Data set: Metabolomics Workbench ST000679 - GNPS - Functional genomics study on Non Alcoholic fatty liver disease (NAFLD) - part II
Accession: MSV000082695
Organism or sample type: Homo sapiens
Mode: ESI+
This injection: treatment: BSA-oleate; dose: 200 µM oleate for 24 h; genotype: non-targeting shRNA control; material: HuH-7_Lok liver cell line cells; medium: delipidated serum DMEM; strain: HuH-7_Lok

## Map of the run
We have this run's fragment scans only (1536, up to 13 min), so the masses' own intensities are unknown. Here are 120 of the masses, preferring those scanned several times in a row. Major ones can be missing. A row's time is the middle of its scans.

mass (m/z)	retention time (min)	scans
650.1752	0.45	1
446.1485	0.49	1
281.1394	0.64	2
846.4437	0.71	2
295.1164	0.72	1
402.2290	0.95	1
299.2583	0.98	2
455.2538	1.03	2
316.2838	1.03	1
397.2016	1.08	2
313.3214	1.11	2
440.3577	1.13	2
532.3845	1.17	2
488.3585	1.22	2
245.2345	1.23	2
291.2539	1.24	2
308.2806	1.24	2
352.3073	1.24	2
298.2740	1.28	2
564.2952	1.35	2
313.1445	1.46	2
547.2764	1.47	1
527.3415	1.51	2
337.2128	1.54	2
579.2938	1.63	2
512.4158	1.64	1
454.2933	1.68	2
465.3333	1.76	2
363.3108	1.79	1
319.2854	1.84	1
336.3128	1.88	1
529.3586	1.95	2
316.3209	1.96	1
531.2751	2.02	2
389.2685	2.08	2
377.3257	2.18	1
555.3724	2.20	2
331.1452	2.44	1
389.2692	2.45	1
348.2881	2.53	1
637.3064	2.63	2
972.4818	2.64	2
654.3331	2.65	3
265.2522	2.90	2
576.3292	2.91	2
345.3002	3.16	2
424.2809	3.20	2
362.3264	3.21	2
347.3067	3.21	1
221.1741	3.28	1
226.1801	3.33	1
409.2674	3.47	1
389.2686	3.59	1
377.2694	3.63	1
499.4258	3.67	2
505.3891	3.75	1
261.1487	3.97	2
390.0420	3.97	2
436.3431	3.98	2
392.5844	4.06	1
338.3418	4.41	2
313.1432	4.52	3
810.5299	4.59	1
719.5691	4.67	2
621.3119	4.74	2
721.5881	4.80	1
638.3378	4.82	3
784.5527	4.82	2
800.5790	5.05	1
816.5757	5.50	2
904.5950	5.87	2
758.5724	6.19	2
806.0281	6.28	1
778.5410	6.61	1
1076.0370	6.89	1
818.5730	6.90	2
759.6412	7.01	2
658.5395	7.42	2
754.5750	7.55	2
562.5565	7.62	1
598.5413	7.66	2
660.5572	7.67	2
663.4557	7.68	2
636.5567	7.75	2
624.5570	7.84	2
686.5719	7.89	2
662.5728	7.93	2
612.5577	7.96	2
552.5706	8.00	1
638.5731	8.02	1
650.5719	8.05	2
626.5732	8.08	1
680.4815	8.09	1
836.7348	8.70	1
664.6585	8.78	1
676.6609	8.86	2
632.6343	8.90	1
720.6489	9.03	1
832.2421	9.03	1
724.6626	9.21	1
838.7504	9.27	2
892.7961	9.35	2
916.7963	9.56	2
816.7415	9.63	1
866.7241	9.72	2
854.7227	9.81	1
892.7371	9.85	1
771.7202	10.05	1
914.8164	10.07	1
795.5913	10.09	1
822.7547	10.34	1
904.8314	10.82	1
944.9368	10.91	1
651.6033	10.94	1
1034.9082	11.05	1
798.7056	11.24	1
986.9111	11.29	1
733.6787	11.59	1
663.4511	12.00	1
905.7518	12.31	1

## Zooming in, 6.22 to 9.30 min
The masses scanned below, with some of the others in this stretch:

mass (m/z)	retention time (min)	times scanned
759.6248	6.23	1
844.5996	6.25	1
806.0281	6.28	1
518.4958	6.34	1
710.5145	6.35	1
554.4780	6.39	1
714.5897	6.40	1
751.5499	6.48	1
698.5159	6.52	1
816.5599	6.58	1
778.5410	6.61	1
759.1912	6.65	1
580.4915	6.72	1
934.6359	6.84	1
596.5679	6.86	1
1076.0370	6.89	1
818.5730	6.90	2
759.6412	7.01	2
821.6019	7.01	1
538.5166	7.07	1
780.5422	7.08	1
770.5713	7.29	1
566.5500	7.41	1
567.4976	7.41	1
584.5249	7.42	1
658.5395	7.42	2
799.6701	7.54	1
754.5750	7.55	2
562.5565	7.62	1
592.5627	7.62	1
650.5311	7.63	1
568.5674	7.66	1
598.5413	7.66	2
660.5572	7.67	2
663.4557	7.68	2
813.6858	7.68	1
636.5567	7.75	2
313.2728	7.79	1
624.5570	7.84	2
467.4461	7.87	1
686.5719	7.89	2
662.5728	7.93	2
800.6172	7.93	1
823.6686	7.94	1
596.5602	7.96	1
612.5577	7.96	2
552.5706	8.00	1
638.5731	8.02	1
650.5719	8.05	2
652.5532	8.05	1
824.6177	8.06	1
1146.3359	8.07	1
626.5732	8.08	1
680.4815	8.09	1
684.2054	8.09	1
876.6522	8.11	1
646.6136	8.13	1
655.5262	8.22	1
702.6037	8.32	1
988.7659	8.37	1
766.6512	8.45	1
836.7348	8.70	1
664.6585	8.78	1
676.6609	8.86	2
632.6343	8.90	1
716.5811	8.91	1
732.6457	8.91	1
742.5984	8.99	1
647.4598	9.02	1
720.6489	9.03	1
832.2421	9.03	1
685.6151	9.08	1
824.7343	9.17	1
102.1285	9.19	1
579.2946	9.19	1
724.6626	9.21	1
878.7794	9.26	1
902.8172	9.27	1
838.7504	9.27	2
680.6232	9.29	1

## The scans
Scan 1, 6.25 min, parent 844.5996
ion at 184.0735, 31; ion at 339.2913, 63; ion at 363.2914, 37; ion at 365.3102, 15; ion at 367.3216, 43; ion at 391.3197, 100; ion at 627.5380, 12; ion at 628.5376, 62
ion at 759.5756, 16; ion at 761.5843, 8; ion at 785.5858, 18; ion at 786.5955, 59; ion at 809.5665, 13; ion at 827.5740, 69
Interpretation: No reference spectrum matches. No confident formula. Losses from the precursor: NH3 to 827.5740, H2O + NH3 to 809.5665.

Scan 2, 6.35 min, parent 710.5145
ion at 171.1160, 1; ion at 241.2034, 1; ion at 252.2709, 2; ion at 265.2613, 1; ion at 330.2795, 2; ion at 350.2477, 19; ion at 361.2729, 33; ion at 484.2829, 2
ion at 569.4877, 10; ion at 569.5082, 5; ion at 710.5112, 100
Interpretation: Best ion formula, uncertain: C40H73NO7P+.
Peak formulas, by exact mass: 330.2795: C22H36NO+; 361.2729: C23H37O3+; 484.2829: C25H43NO6P+; 569.5082: C35H70O3P+; 710.5112: C40H73NO7P+ precursor

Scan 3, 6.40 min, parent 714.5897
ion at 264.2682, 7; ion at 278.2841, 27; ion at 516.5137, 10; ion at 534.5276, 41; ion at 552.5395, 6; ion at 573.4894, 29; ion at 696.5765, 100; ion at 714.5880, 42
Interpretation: Tentatively the lipid HexCer 35:1;O2 (C41H79NO8, [M+H]+).
Peak formulas, by exact mass: 264.2682: C18H34N+; 278.2841: C19H36N+; 516.5137: C35H66NO+; 534.5276: C35H68NO2+; 552.5395: C35H70NO3+; 696.5765: C41H78NO7+ (H2O lost); 714.5880: C41H80NO8+ precursor

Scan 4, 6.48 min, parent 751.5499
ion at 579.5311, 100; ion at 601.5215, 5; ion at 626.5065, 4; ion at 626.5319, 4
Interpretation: Ion C40H80O10P+, likely [M+H]+ of C40H79O10P; structure open. This scan alone may not settle the call.
Peak formulas, by exact mass: 601.5215: C39H69O4+

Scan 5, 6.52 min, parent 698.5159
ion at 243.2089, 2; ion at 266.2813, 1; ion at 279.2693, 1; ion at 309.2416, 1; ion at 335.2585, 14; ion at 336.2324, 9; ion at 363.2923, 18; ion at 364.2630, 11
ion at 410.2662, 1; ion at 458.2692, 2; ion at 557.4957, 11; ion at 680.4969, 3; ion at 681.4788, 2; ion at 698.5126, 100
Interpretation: Best ion formula, uncertain: C39H73NO7P+. This scan alone may not settle the call.
Peak formulas, by exact mass: 279.2693: C19H35O+; 309.2416: C19H33O3+; 335.2585: C21H35O3+; 410.2662: C19H41NO6P+; 458.2692: C23H41NO6P+; 557.4957: C37H65O3+; 698.5126: C39H73NO7P+ precursor

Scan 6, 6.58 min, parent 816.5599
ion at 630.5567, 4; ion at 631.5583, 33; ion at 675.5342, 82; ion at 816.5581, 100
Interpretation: Best ion formula, uncertain: C47H79NO8P+. Class: Glycerophospholipids.
Peak formulas, by exact mass: 675.5342: C45H71O4+; 816.5581: C47H79NO8P+ precursor

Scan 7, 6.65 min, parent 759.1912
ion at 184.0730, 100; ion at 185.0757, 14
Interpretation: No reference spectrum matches. Tentative formulas, best first: C31H39N2O18S+ 0.14.

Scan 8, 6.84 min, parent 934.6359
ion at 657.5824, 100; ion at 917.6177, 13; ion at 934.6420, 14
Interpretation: Tentatively the lipid PI 40:3 (C49H89O13P, [M+NH4]+).
Peak formulas, by exact mass: 657.5824: C43H77O4+; 917.6177: C49H90O13P+ (NH3 lost); 934.6420: C49H93NO13P+ precursor

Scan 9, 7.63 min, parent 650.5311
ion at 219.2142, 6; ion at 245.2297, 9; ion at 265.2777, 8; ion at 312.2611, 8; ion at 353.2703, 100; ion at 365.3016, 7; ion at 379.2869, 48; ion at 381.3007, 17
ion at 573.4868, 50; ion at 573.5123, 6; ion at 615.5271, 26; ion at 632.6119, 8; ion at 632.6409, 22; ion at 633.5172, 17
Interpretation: Composition C39H72NO6+; not identified further. Class: Glycerolipids.
Peak formulas, by exact mass: 353.2703: C21H37O4+; 379.2869: C23H39O4+; 381.3007: C23H41O4+; 573.4868: C37H65O4+ (C2H7NO2 lost); 615.5271: C39H69NO4+•

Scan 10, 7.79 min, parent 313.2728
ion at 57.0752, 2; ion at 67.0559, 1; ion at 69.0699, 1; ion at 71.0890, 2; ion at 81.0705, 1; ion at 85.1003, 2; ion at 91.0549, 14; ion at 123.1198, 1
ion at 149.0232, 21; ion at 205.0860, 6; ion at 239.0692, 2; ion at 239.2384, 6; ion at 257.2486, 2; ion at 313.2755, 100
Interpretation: Composition C19H37O3+; not identified further. May be an in-source fragment.

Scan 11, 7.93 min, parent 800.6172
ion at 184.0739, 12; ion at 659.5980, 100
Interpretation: Composition C45H87NO8P+; not identified further.
Peak formulas, by exact mass: 184.0739: C5H15NO4P+; 659.5980: C43H79O4+

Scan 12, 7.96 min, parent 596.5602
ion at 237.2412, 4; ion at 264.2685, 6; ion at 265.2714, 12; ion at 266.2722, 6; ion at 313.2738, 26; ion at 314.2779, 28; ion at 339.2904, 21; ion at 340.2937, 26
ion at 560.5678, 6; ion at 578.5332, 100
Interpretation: Composition C37H74NO4+; not identified further. Some main peaks are unassigned, so the spectrum may be mixed.

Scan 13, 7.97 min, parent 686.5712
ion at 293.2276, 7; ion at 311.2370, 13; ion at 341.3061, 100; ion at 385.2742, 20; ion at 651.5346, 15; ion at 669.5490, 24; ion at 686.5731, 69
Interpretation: Level 3: DG 18:0_22:6 | C43H72O5 | [M+NH4]+.
Peak formulas, by exact mass: 293.2276: C22H29+; 311.2370: C22H31O+; 341.3061: C21H41O3+; 385.2742: C25H37O3+; 651.5346: C43H71O4+ (H2O + NH3 lost); 669.5490: C43H73O5+ (NH3 lost); 686.5731: C43H76NO5+ precursor

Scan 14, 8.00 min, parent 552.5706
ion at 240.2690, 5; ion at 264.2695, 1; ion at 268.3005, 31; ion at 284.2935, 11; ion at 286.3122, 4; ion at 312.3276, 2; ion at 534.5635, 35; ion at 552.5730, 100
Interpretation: Ion C36H74NO2+, likely [M+H]+ of C36H73NO2; structure open.
Peak formulas, by exact mass: 240.2690: C16H34N+; 268.3005: C18H38N+; 284.2935: C18H38NO+; 286.3122: C18H40NO+; 312.3276: C20H42NO+; 534.5635: C36H72NO+ (H2O lost); 552.5730: C36H74NO2+ precursor

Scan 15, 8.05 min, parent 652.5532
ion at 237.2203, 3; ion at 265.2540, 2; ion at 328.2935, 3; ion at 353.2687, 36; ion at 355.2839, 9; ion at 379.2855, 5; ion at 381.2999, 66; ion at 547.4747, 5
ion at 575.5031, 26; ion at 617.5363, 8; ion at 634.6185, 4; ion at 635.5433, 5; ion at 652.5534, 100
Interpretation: Ion C39H74NO6+, likely [M+NH4]+ of C39H70O6; structure open. Class: Glycerolipids.
Peak formulas, by exact mass: 237.2203: C16H29O+; 353.2687: C21H37O4+; 355.2839: C21H39O4+; 379.2855: C23H39O4+; 381.2999: C23H41O4+; 547.4747: C35H63O4+; 575.5031: C37H67O4+ (C2H7NO2 lost); 617.5363: C39H71NO4+•; 652.5534: C39H74NO6+ precursor

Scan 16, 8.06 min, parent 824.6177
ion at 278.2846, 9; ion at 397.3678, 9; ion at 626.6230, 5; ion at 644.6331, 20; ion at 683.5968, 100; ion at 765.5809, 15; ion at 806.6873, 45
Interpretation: Level 3: PE 42:4 | C47H86NO8P | [M+H]+. Only the total of carbons and double bonds is known.
Peak formulas, by exact mass: 278.2846: C19H36N+; 397.3678: C25H49O3+; 626.6230: C43H80NO+; 644.6331: C43H82NO2+; 683.5968: C45H79O4+; 765.5809: C45H82O7P+ (C2H5NO lost)

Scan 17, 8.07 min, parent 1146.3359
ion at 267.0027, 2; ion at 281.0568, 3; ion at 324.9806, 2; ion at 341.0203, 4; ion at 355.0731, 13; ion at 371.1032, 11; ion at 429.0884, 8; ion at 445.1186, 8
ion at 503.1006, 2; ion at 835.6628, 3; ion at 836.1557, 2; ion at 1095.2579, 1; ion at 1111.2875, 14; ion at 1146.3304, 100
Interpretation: Reads as siloxane background ion.

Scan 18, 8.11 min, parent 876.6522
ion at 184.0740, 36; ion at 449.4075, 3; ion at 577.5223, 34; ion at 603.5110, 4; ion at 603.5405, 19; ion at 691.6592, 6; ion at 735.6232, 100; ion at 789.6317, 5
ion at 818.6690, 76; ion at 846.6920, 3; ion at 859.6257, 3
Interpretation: Composition C51H91NO8P+; not identified further. Class: Glycerophospholipids.
Peak formulas, by exact mass: 184.0740: C5H15NO4P+; 691.6592: C45H87O4+

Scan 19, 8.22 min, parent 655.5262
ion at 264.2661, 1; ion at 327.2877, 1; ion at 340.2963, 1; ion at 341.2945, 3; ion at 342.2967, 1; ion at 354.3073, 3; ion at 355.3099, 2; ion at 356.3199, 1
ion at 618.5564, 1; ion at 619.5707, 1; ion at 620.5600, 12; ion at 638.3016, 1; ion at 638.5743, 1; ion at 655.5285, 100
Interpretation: Best ion formula, uncertain: C40H72NaO5+. Another ion of the same compound would help confirm this.

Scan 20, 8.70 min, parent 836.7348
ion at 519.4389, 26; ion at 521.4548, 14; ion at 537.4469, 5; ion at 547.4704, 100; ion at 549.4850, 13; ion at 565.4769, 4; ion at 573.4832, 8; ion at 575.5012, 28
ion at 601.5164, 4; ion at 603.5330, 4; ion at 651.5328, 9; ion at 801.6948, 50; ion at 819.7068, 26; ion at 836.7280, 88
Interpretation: Best ion formula, uncertain: C51H98NO7+.
Peak formulas, by exact mass: 519.4389: C33H59O4+; 521.4548: C33H61O4+; 547.4704: C35H63O4+; 549.4850: C35H65O4+; 575.5012: C37H67O4+; 801.6948: C51H93O6+ (H2O + NH3 lost); 819.7068: C51H95O7+ (NH3 lost); 836.7280: C51H98NO7+ precursor

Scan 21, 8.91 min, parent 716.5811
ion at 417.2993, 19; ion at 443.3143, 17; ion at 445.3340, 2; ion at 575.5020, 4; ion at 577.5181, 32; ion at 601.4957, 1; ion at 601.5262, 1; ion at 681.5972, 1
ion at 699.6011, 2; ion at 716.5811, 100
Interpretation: Tentatively CCCCCCCCC=CCCCCCCCC(=O)OC(COC(=O)CCCCCCCCCCCCCCC)COC(=O)c1ccccc1 or a related isomer (C44H74O6, [M+NH4]+).
Structure candidates for C44H74O6 [M+NH4]+, most likely first: 30% CCCCCCCCC=CCCCCCCCC(=O)OC(COC(=O)CCCCCCCCCCCCCCC)COC(=O)c1ccccc1; 24% CCCCCCCCC=CCCCCCCCC(=O)OCC(COC(=O)c1ccccc1)OC(=O)CCCCCCCCCCCCCCC; 46% something else
Peak formulas, by exact mass: 417.2993: C26H41O4+; 443.3143: C28H43O4+; 445.3340: C28H45O4+; 575.5020: C37H67O4+; 577.5181: C37H69O4+; 716.5811: C44H78NO6+ precursor

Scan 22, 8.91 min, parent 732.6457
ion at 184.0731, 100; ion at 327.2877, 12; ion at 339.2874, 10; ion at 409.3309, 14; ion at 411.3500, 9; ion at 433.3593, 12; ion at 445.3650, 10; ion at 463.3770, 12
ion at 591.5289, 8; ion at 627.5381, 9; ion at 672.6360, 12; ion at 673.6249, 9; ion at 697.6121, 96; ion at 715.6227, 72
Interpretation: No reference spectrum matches. No confident formula. Losses from the precursor: NH3 to 715.6227, H2O + NH3 to 697.6121.

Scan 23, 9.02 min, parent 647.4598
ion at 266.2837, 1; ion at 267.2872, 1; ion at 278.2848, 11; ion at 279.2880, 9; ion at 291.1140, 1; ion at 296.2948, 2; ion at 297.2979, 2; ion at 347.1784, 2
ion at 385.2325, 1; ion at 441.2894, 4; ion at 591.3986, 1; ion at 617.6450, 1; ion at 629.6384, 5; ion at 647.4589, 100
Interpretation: Best ion formula, uncertain: C42H64O3P+. This spectrum alone may not be enough to confirm it.

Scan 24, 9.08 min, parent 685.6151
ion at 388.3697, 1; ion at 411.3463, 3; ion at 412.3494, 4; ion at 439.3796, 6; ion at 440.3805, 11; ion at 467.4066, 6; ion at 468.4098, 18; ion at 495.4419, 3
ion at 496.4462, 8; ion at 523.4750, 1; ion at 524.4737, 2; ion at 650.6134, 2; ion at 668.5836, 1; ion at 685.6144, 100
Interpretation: Best ion formula, uncertain: C41H82NO6+. The selected precursor is its M+1 isotope peak.

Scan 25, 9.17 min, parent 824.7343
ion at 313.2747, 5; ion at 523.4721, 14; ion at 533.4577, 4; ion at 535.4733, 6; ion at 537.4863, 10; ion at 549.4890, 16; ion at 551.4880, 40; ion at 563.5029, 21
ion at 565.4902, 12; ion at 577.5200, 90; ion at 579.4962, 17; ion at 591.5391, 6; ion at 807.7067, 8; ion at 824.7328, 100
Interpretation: Best ion formula, uncertain: C50H98NO7+. Class: Glycerolipids.
Peak formulas, by exact mass: 313.2747: C19H37O3+; 523.4721: C33H63O4+; 535.4733: C34H63O4+; 537.4863: C34H65O4+; 549.4890: C35H65O4+; 563.5029: C36H67O4+; 577.5200: C37H69O4+; 579.4962: C36H67O5+; 591.5391: C38H71O4+; 807.7067: C50H95O7+ (NH3 lost); 824.7328: C50H98NO7+ precursor

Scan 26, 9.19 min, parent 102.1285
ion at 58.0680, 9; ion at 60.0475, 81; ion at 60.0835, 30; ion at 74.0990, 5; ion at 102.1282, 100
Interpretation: Best ion formula, uncertain: C6H16N+.

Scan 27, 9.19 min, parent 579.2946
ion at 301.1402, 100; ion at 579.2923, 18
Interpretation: Best ion formula, uncertain: C32H44NaO8+. This scan alone may not settle the call.
Peak formulas, by exact mass: 301.1402: C16H22NaO4+; 579.2923: C32H44NaO8+ precursor

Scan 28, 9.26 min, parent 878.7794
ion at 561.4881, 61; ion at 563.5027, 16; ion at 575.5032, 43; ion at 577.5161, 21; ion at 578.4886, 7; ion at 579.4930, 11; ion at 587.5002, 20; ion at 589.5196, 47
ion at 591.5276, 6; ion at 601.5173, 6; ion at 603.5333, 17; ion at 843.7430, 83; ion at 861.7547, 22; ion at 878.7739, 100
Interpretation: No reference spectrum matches. No confident formula. Losses from the precursor: NH3 to 861.7547, H2O + NH3 to 843.7430.

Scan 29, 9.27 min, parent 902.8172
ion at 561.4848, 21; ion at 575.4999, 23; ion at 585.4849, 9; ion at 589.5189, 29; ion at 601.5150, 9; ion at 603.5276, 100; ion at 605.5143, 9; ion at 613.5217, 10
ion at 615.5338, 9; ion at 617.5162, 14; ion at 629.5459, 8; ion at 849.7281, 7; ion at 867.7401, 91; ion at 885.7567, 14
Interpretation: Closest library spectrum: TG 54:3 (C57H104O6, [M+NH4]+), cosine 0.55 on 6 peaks; too weak to name it. No confident formula.

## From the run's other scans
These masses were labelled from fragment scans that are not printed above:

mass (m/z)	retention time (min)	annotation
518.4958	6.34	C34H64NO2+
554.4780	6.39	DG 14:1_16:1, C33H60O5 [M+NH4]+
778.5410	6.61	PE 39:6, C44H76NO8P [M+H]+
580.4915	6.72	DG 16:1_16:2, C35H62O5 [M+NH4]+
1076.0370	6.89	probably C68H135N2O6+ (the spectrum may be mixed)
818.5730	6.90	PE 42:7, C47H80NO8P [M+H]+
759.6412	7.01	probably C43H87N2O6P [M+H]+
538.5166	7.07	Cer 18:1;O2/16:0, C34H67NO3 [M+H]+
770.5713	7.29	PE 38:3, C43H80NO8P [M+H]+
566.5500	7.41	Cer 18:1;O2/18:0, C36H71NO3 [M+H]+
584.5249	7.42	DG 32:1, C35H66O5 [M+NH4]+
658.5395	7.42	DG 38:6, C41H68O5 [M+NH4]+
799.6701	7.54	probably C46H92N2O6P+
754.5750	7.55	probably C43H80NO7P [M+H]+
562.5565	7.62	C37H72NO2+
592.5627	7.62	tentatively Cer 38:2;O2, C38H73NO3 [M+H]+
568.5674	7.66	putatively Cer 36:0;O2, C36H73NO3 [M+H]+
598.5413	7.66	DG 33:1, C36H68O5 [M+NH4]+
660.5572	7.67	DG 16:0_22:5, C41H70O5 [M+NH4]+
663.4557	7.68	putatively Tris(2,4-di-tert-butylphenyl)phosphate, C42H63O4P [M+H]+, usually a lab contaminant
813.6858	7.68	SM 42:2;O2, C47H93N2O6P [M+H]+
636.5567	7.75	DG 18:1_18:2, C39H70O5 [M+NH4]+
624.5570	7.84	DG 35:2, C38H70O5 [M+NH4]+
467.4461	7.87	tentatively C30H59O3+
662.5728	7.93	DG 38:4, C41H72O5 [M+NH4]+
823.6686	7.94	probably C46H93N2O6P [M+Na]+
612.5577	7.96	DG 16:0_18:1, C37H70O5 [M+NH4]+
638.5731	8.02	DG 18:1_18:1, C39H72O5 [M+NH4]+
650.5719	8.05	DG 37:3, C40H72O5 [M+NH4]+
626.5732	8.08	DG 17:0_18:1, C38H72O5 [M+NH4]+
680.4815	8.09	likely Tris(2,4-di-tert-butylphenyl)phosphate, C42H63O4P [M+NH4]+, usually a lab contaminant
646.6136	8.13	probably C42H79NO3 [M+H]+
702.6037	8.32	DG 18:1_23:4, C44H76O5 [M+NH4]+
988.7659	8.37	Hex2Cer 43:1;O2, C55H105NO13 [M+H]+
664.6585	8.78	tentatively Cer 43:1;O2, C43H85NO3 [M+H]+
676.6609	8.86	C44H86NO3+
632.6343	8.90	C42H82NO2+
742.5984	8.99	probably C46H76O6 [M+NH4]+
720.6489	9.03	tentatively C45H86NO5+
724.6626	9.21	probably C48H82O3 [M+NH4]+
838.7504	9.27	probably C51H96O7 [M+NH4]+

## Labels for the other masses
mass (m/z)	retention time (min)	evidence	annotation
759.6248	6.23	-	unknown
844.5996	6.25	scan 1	unknown
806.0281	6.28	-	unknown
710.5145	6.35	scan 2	tentatively C40H73NO7P+
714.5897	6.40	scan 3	tentatively HexCer 35:1;O2, C41H79NO8 [M+H]+
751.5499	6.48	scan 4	probably C40H79O10P [M+H]+
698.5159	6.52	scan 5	tentatively C39H73NO7P+
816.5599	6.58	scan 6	tentatively C47H79NO8P+
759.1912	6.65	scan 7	unknown
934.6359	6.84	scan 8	tentatively PI 40:3, C49H89O13P [M+NH4]+
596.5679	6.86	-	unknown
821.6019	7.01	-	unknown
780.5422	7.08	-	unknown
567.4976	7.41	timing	probably [M+H]+ of the molecule that gives 584.5249 (DG 32:1)
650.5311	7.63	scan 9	C39H72NO6+
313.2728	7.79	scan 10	probably C19H37O3+
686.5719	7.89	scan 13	DG 18:0_22:6, C43H72O5 [M+NH4]+
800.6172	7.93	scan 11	C45H87NO8P+
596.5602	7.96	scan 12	probably C37H74NO4+ (the spectrum may be mixed)
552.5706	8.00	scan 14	probably C36H73NO2 [M+H]+
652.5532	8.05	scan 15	probably C39H70O6 [M+NH4]+
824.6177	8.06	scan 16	PE 42:4, C47H86NO8P [M+H]+
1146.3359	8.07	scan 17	probably a siloxane background ion
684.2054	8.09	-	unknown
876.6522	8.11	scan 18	C51H91NO8P+
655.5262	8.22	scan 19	tentatively C40H72NaO5+
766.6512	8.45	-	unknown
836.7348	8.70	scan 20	tentatively C51H98NO7+
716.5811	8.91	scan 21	tentatively CCCCCCCCC=CCCCCCCCC(=O)OC(COC(=O)CCCCCCCCCCCCCCC)COC(=O)c1ccccc1 or an isomer, C44H74O6 [M+NH4]+
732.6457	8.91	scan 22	unknown
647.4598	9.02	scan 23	tentatively C42H64O3P+
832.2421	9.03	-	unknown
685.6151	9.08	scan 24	perhaps an isotope peak of C41H82NO6+
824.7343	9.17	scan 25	tentatively C50H98NO7+
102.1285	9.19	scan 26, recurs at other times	tentatively C6H16N+ (perhaps background, or a peak's tail)
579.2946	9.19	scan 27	tentatively C32H44NaO8+
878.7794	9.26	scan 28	unknown
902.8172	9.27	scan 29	unknown
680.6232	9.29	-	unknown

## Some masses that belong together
- At 7.42 min, 2 masses probably come from one molecule, DG 32:1 (C35H66O5): 584.5249 [M+NH4]+ and 567.4976 [M+H]+.